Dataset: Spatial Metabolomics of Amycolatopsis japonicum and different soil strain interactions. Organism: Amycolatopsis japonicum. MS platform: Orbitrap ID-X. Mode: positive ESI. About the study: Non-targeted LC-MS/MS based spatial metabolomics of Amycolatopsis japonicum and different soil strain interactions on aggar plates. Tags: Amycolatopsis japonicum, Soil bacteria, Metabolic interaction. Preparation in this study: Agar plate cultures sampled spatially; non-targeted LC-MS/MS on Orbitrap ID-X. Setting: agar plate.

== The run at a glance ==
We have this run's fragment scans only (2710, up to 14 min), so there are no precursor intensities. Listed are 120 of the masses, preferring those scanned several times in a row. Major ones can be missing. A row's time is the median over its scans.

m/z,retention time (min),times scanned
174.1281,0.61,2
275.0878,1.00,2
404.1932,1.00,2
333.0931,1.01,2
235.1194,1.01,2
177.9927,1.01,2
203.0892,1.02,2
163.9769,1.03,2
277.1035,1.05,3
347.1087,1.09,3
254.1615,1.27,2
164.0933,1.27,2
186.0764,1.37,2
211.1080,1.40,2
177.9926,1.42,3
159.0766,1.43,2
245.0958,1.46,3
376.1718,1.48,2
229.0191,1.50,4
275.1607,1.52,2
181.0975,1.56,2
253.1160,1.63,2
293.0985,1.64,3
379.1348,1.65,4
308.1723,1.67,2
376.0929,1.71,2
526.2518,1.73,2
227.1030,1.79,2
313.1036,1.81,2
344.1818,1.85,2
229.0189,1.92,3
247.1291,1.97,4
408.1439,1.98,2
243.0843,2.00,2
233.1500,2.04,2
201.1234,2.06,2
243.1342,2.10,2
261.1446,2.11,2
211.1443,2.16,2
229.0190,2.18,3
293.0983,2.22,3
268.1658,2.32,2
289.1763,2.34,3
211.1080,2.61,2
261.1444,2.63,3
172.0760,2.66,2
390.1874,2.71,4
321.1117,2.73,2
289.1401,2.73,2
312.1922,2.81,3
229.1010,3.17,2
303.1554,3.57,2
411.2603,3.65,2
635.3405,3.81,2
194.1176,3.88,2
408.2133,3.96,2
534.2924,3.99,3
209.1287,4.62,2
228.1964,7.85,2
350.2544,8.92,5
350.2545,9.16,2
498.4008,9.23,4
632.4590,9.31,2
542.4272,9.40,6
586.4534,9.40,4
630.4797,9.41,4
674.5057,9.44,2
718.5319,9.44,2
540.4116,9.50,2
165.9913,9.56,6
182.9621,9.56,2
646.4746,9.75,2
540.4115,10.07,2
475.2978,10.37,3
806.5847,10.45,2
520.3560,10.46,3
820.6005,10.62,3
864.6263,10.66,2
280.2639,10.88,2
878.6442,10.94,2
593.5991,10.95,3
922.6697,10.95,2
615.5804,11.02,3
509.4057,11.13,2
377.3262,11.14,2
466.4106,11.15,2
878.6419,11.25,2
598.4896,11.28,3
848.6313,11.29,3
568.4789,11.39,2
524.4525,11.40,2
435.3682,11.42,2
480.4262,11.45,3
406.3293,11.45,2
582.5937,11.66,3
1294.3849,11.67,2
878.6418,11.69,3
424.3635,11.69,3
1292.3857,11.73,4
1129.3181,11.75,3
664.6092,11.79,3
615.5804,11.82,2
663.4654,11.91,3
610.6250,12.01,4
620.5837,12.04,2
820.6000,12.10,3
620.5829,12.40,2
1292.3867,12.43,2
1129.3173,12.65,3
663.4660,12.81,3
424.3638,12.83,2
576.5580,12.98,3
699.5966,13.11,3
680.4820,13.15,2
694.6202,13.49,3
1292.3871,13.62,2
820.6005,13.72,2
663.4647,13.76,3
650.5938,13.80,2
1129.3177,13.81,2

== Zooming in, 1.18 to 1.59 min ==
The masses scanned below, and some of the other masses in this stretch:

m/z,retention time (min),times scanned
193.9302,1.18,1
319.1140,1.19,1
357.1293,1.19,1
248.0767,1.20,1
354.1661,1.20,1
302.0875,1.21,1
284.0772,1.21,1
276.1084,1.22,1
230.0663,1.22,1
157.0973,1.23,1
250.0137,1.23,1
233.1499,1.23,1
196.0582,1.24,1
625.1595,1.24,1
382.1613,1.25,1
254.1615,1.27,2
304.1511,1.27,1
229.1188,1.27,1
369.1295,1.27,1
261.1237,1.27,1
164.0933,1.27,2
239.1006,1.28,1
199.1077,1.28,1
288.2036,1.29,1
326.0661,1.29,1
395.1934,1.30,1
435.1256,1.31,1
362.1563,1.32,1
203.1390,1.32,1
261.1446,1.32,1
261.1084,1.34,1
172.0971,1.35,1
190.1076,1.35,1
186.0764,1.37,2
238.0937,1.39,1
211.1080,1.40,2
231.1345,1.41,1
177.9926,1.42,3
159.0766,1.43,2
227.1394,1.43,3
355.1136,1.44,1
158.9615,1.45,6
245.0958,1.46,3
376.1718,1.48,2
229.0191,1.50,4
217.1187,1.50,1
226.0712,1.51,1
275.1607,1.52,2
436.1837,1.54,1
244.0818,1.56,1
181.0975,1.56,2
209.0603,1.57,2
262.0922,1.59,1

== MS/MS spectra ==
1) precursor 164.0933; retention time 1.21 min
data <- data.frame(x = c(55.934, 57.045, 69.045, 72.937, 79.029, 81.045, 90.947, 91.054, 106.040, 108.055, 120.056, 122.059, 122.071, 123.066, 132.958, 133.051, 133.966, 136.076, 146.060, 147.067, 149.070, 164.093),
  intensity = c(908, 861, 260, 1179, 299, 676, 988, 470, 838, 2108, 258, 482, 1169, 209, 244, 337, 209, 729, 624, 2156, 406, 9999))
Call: Ion C7H10N5+, likely [M+H]+ of C7H9N5; structure open.

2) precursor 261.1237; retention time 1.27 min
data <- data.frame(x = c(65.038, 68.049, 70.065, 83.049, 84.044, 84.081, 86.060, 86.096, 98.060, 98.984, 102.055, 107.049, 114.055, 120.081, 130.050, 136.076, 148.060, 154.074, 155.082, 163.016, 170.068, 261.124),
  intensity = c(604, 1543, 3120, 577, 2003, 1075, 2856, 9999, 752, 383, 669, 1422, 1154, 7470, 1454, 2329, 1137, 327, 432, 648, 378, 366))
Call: The ion is C14H17N2O3+.

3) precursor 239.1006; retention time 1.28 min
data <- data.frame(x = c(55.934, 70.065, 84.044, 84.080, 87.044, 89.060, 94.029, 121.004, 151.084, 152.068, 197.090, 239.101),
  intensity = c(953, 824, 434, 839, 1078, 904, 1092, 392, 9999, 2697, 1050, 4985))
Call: 2,5-Bis(acetylamino)pentanoic acid, CC(=O)NCCCC(NC(C)=O)C(=O)O; C9H16N2O4, [M+Na]+. No standard was run.
Candidates for C9H16N2O4 [M+Na]+, with the chance of each:
- 2,5-Bis(acetylamino)pentanoic acid, CC(=O)NCCCC(NC(C)=O)C(=O)O: 0.92
- other: 0.08

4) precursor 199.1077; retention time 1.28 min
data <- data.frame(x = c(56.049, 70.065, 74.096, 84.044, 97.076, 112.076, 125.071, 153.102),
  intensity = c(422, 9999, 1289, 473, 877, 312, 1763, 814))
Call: The ion is C9H15N2O3+.

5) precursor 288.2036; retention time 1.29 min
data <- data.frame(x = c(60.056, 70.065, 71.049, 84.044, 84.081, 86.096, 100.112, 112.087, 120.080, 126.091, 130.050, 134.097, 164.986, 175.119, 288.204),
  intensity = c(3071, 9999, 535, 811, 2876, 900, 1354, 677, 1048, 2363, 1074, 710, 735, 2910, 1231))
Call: Ion C12H26N5O3+, likely [M+H]+ of C12H25N5O3; structure open. Class: Carboxylic acids and derivatives.

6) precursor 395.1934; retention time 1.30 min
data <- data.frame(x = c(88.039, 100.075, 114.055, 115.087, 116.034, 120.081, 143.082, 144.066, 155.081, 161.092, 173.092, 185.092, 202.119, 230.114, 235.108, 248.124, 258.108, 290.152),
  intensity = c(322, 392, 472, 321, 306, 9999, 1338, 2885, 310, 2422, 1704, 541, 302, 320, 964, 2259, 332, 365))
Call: Ion C18H27N4O6+, likely [M+H]+ of C18H26N4O6; structure open. Class: Carboxylic acids and derivatives.

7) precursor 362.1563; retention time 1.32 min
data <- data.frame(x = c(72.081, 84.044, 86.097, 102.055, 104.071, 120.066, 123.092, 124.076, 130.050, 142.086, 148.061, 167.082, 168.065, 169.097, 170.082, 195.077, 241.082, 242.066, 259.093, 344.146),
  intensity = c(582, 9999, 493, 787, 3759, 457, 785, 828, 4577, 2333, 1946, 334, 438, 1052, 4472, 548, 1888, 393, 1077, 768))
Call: Ion C14H24N3O8+, likely [M+H]+ of C14H23N3O8; structure open. Class: Carboxylic acids and derivatives.

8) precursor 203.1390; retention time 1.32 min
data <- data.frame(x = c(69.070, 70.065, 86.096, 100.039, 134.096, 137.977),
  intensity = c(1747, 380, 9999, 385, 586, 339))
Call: The ion is C9H19N2O3+. Class: Carboxylic acids and derivatives.

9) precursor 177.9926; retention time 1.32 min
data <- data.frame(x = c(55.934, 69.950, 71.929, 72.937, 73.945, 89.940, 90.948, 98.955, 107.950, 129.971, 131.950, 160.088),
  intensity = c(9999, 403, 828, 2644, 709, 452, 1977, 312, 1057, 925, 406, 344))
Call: Reads as inorganic or metal-containing ion.

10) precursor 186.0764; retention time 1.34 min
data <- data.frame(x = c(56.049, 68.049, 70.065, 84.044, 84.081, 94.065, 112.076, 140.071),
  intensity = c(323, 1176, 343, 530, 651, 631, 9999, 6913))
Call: Ion C8H12NO4+, likely [M+H]+ of C8H11NO4; structure open.
Candidates for C8H11NO4 [M+H]+, with the chance of each:
- CC(=O)CN1C(=O)CCC1C(=O)O (in silico): 0.09
- 1-(2-oxopropanoyl)pyrrolidine-2-carboxylic acid, CC(=O)C(=O)N1CCCC1C(=O)O: 0.05
- other: 0.86

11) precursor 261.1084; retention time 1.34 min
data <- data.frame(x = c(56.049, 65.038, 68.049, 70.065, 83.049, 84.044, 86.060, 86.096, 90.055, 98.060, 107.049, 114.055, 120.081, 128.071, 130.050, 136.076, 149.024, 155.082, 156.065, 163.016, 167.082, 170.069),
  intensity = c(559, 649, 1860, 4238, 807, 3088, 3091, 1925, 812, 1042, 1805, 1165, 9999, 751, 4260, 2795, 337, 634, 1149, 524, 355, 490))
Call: Ion C10H17N2O6+, likely [M+H]+ of C10H16N2O6; structure open. Class: Carboxylic acids and derivatives.

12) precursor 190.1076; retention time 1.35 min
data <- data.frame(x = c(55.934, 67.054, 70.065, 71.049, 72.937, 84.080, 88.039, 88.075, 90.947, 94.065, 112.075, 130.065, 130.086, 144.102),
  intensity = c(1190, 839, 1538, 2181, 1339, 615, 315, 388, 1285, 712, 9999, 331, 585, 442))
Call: The ion is C8H16NO4+.

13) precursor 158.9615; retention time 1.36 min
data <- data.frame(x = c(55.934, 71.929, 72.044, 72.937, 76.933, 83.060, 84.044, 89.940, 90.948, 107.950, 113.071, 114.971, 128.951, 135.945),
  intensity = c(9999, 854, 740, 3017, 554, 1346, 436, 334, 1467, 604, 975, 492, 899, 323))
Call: Reads as salt cluster ion.

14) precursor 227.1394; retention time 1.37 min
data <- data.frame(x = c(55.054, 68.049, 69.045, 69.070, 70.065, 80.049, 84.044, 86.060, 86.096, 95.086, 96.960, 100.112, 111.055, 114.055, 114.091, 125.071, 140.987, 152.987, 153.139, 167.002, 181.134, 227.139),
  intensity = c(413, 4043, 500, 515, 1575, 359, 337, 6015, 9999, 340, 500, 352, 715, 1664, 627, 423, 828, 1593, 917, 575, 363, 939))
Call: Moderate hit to cyclo(L-Leu-L-4-Hyp), CC(C)CC1NC(=O)C2CC(O)CN2C1=O; C11H18N2O3 as [M+H]+. The formula is firmer than the structure.

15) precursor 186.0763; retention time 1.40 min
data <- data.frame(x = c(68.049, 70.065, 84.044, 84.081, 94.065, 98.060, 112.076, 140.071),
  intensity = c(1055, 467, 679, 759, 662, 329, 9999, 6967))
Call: Ion C8H12NO4+, likely [M+H]+ of C8H11NO4; structure open.
Candidates for C8H11NO4 [M+H]+, with the chance of each:
- CC(=O)CN1C(=O)CCC1C(=O)O (in silico): 0.09
- 1-(2-oxopropanoyl)pyrrolidine-2-carboxylic acid, CC(=O)C(=O)N1CCCC1C(=O)O: 0.05
- other: 0.86

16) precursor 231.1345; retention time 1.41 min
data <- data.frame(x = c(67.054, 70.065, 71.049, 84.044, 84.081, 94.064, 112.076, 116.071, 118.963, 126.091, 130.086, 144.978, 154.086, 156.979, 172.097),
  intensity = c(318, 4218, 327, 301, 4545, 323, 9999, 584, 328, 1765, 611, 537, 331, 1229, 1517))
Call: Ion C10H19N2O4+, likely [M+H]+ of C10H18N2O4; structure open. Class: Carboxylic acids and derivatives.
Candidates for C10H18N2O4 [M+H]+, with the chance of each:
- N,N'-Diacetyl-lysine, CC(=O)NCCCCC(NC(C)=O)C(=O)O: 0.43
- other: 0.57

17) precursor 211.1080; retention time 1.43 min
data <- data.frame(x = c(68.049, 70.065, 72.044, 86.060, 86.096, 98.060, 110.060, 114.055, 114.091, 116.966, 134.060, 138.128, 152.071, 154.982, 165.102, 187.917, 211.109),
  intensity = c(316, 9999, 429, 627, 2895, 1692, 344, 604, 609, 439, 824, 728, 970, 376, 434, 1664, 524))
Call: Ion C10H15N2O3+, likely [M+H]+ of C10H14N2O3; structure open. Class: Carboxylic acids and derivatives.
Candidates for C10H14N2O3 [M+H]+, with the chance of each:
- Cyclic-Pro-hyp, O=C1C2CC(O)CN2C(=O)C2CCCN12: 0.18
- other: 0.82

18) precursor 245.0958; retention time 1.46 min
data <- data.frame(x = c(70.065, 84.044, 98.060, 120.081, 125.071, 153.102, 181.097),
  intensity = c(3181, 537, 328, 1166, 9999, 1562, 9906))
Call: Ion C10H17N2O3S+, likely [M+H]+ of C10H16N2O3S; structure open.
Candidates for C10H16N2O3S [M+H]+, with the chance of each:
- Cyclo(L-Pro-OMet), C[S+]([O-])CCC1NC(=O)C2CCCN2C1=O: 0.49
- other: 0.51

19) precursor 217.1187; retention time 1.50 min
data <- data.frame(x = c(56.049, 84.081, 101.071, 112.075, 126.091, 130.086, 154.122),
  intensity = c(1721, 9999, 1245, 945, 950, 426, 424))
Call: Ion C9H17N2O4+, likely [M+H]+ of C9H16N2O4; structure open.
Candidates for C9H16N2O4 [M+H]+, with the chance of each:
- 2,5-Bis(acetylamino)pentanoic acid, CC(=O)NCCCC(NC(C)=O)C(=O)O: 0.08
- CCC(=O)NCCC(NC(C)=O)C(=O)O (in silico): 0.03
- other: 0.89

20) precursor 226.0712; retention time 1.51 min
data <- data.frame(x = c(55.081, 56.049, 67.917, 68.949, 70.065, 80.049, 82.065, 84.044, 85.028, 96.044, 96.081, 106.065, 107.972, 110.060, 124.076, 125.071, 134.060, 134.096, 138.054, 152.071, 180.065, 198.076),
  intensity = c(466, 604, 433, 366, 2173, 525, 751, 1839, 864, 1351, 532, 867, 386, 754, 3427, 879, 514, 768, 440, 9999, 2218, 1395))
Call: The ion is C10H12NO5+.

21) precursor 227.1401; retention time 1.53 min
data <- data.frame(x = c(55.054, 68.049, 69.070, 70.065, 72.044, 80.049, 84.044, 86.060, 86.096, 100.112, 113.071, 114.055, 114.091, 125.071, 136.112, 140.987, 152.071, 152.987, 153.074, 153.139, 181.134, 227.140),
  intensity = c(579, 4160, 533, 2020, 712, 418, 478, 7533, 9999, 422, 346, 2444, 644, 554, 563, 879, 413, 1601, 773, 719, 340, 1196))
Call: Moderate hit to cyclo(L-Leu-L-4-Hyp), CC(C)CC1NC(=O)C2CC(O)CN2C1=O; C11H18N2O3 as [M+H]+. The formula is firmer than the structure. (Carboxylic acids and derivatives)

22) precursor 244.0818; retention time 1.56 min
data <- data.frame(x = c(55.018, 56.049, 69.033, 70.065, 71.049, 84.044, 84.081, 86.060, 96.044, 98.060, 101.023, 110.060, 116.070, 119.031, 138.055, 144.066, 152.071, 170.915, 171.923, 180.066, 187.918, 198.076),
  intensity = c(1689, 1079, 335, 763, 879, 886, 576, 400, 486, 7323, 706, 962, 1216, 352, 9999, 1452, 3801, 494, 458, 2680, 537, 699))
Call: [M+H-H2O]+ of C10H15NO7; best candidate, uncertain: 2-(3-carboxypropanoylamino)hexanedioic acid, O=C(O)CCCC(NC(=O)CCC(=O)O)C(=O)O. Class: Carboxylic acids and derivatives.
Candidates, with the chance of each:
- 2-(3-carboxypropanoylamino)hexanedioic acid, O=C(O)CCCC(NC(=O)CCC(=O)O)C(=O)O as [M+H-H2O]+: 0.60
- 2-(2,5-dioxopyrrolidin-1-yl)hexanedioic acid, O=C(O)CCCC(C(=O)O)N1C(=O)CCC1=O as [M+H]+: 0.04
- other: 0.36

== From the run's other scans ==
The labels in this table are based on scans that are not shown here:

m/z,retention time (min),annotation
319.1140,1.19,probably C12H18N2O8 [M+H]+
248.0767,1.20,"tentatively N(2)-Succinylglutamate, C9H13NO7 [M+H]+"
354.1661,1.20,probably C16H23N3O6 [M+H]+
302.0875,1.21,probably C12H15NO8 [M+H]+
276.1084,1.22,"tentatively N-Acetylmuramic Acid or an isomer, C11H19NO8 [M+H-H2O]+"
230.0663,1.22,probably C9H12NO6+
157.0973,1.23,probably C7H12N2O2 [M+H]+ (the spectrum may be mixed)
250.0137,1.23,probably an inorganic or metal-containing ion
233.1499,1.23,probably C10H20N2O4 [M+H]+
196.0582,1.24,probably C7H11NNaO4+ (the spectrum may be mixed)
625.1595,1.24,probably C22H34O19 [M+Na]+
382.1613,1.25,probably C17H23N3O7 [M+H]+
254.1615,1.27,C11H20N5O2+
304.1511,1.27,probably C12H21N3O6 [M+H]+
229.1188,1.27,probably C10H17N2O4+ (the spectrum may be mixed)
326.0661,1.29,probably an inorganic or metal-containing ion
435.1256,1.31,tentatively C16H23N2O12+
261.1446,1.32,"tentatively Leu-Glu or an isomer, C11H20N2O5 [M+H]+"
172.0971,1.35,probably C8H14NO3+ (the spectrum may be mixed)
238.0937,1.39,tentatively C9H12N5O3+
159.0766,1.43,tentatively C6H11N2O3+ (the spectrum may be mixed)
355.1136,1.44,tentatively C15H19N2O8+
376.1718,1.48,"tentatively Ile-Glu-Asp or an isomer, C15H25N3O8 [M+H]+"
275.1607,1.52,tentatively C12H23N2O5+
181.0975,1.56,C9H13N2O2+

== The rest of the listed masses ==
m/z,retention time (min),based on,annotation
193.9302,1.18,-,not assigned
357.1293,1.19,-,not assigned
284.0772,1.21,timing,probably [M+H-H2O]+ of the molecule that gives 302.0875 (C12H15NO8)
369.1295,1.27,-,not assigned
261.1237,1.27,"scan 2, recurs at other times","C14H17N2O3+ (perhaps background, or a peak's tail)"
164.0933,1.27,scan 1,probably C7H9N5 [M+H]+
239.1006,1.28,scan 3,"2,5-Bis(acetylamino)pentanoic acid, C9H16N2O4 [M+Na]+"
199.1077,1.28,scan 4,C9H15N2O3+
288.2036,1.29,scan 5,probably C12H25N5O3 [M+H]+
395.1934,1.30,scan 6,probably C18H26N4O6 [M+H]+
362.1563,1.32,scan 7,probably C14H23N3O8 [M+H]+
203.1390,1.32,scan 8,C9H19N2O3+
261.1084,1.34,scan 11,probably C10H16N2O6 [M+H]+
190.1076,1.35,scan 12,C8H16NO4+
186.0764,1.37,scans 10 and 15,probably C8H11NO4 [M+H]+
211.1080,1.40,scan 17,probably C10H14N2O3 [M+H]+
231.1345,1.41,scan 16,probably C10H18N2O4 [M+H]+
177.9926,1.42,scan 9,probably an inorganic or metal-containing ion
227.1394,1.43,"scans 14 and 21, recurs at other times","tentatively cyclo(L-Leu-L-4-Hyp) or an isomer, C11H18N2O3 [M+H]+ (perhaps background, or a peak's tail)"
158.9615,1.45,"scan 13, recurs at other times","probably a salt cluster ion (perhaps background, or a peak's tail)"
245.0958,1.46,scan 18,probably C10H16N2O3S [M+H]+
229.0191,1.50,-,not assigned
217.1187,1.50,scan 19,probably C9H16N2O4 [M+H]+
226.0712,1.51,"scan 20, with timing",probably [M+H-2H2O]+ of the molecule that gives 244.0818 (tentatively 2-(3-carboxypropanoylamino)hexanedioic acid)
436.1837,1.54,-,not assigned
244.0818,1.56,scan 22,"tentatively 2-(3-carboxypropanoylamino)hexanedioic acid, C10H15NO7 [M+H-H2O]+"
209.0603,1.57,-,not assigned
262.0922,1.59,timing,probably [M+H]+ of the molecule that gives 244.0818 (tentatively 2-(3-carboxypropanoylamino)hexanedioic acid)

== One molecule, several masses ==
- At 1.21 min, 2 masses probably come from one molecule, C12H15NO8: 302.0875 [M+H]+ and 284.0772 [M+H-H2O]+.
- At 1.56 min, 3 masses probably come from one molecule, tentatively 2-(3-carboxypropanoylamino)hexanedioic acid (C10H15NO7): 244.0818 [M+H-H2O]+, 262.0922 [M+H]+ and 226.0712 [M+H-2H2O]+.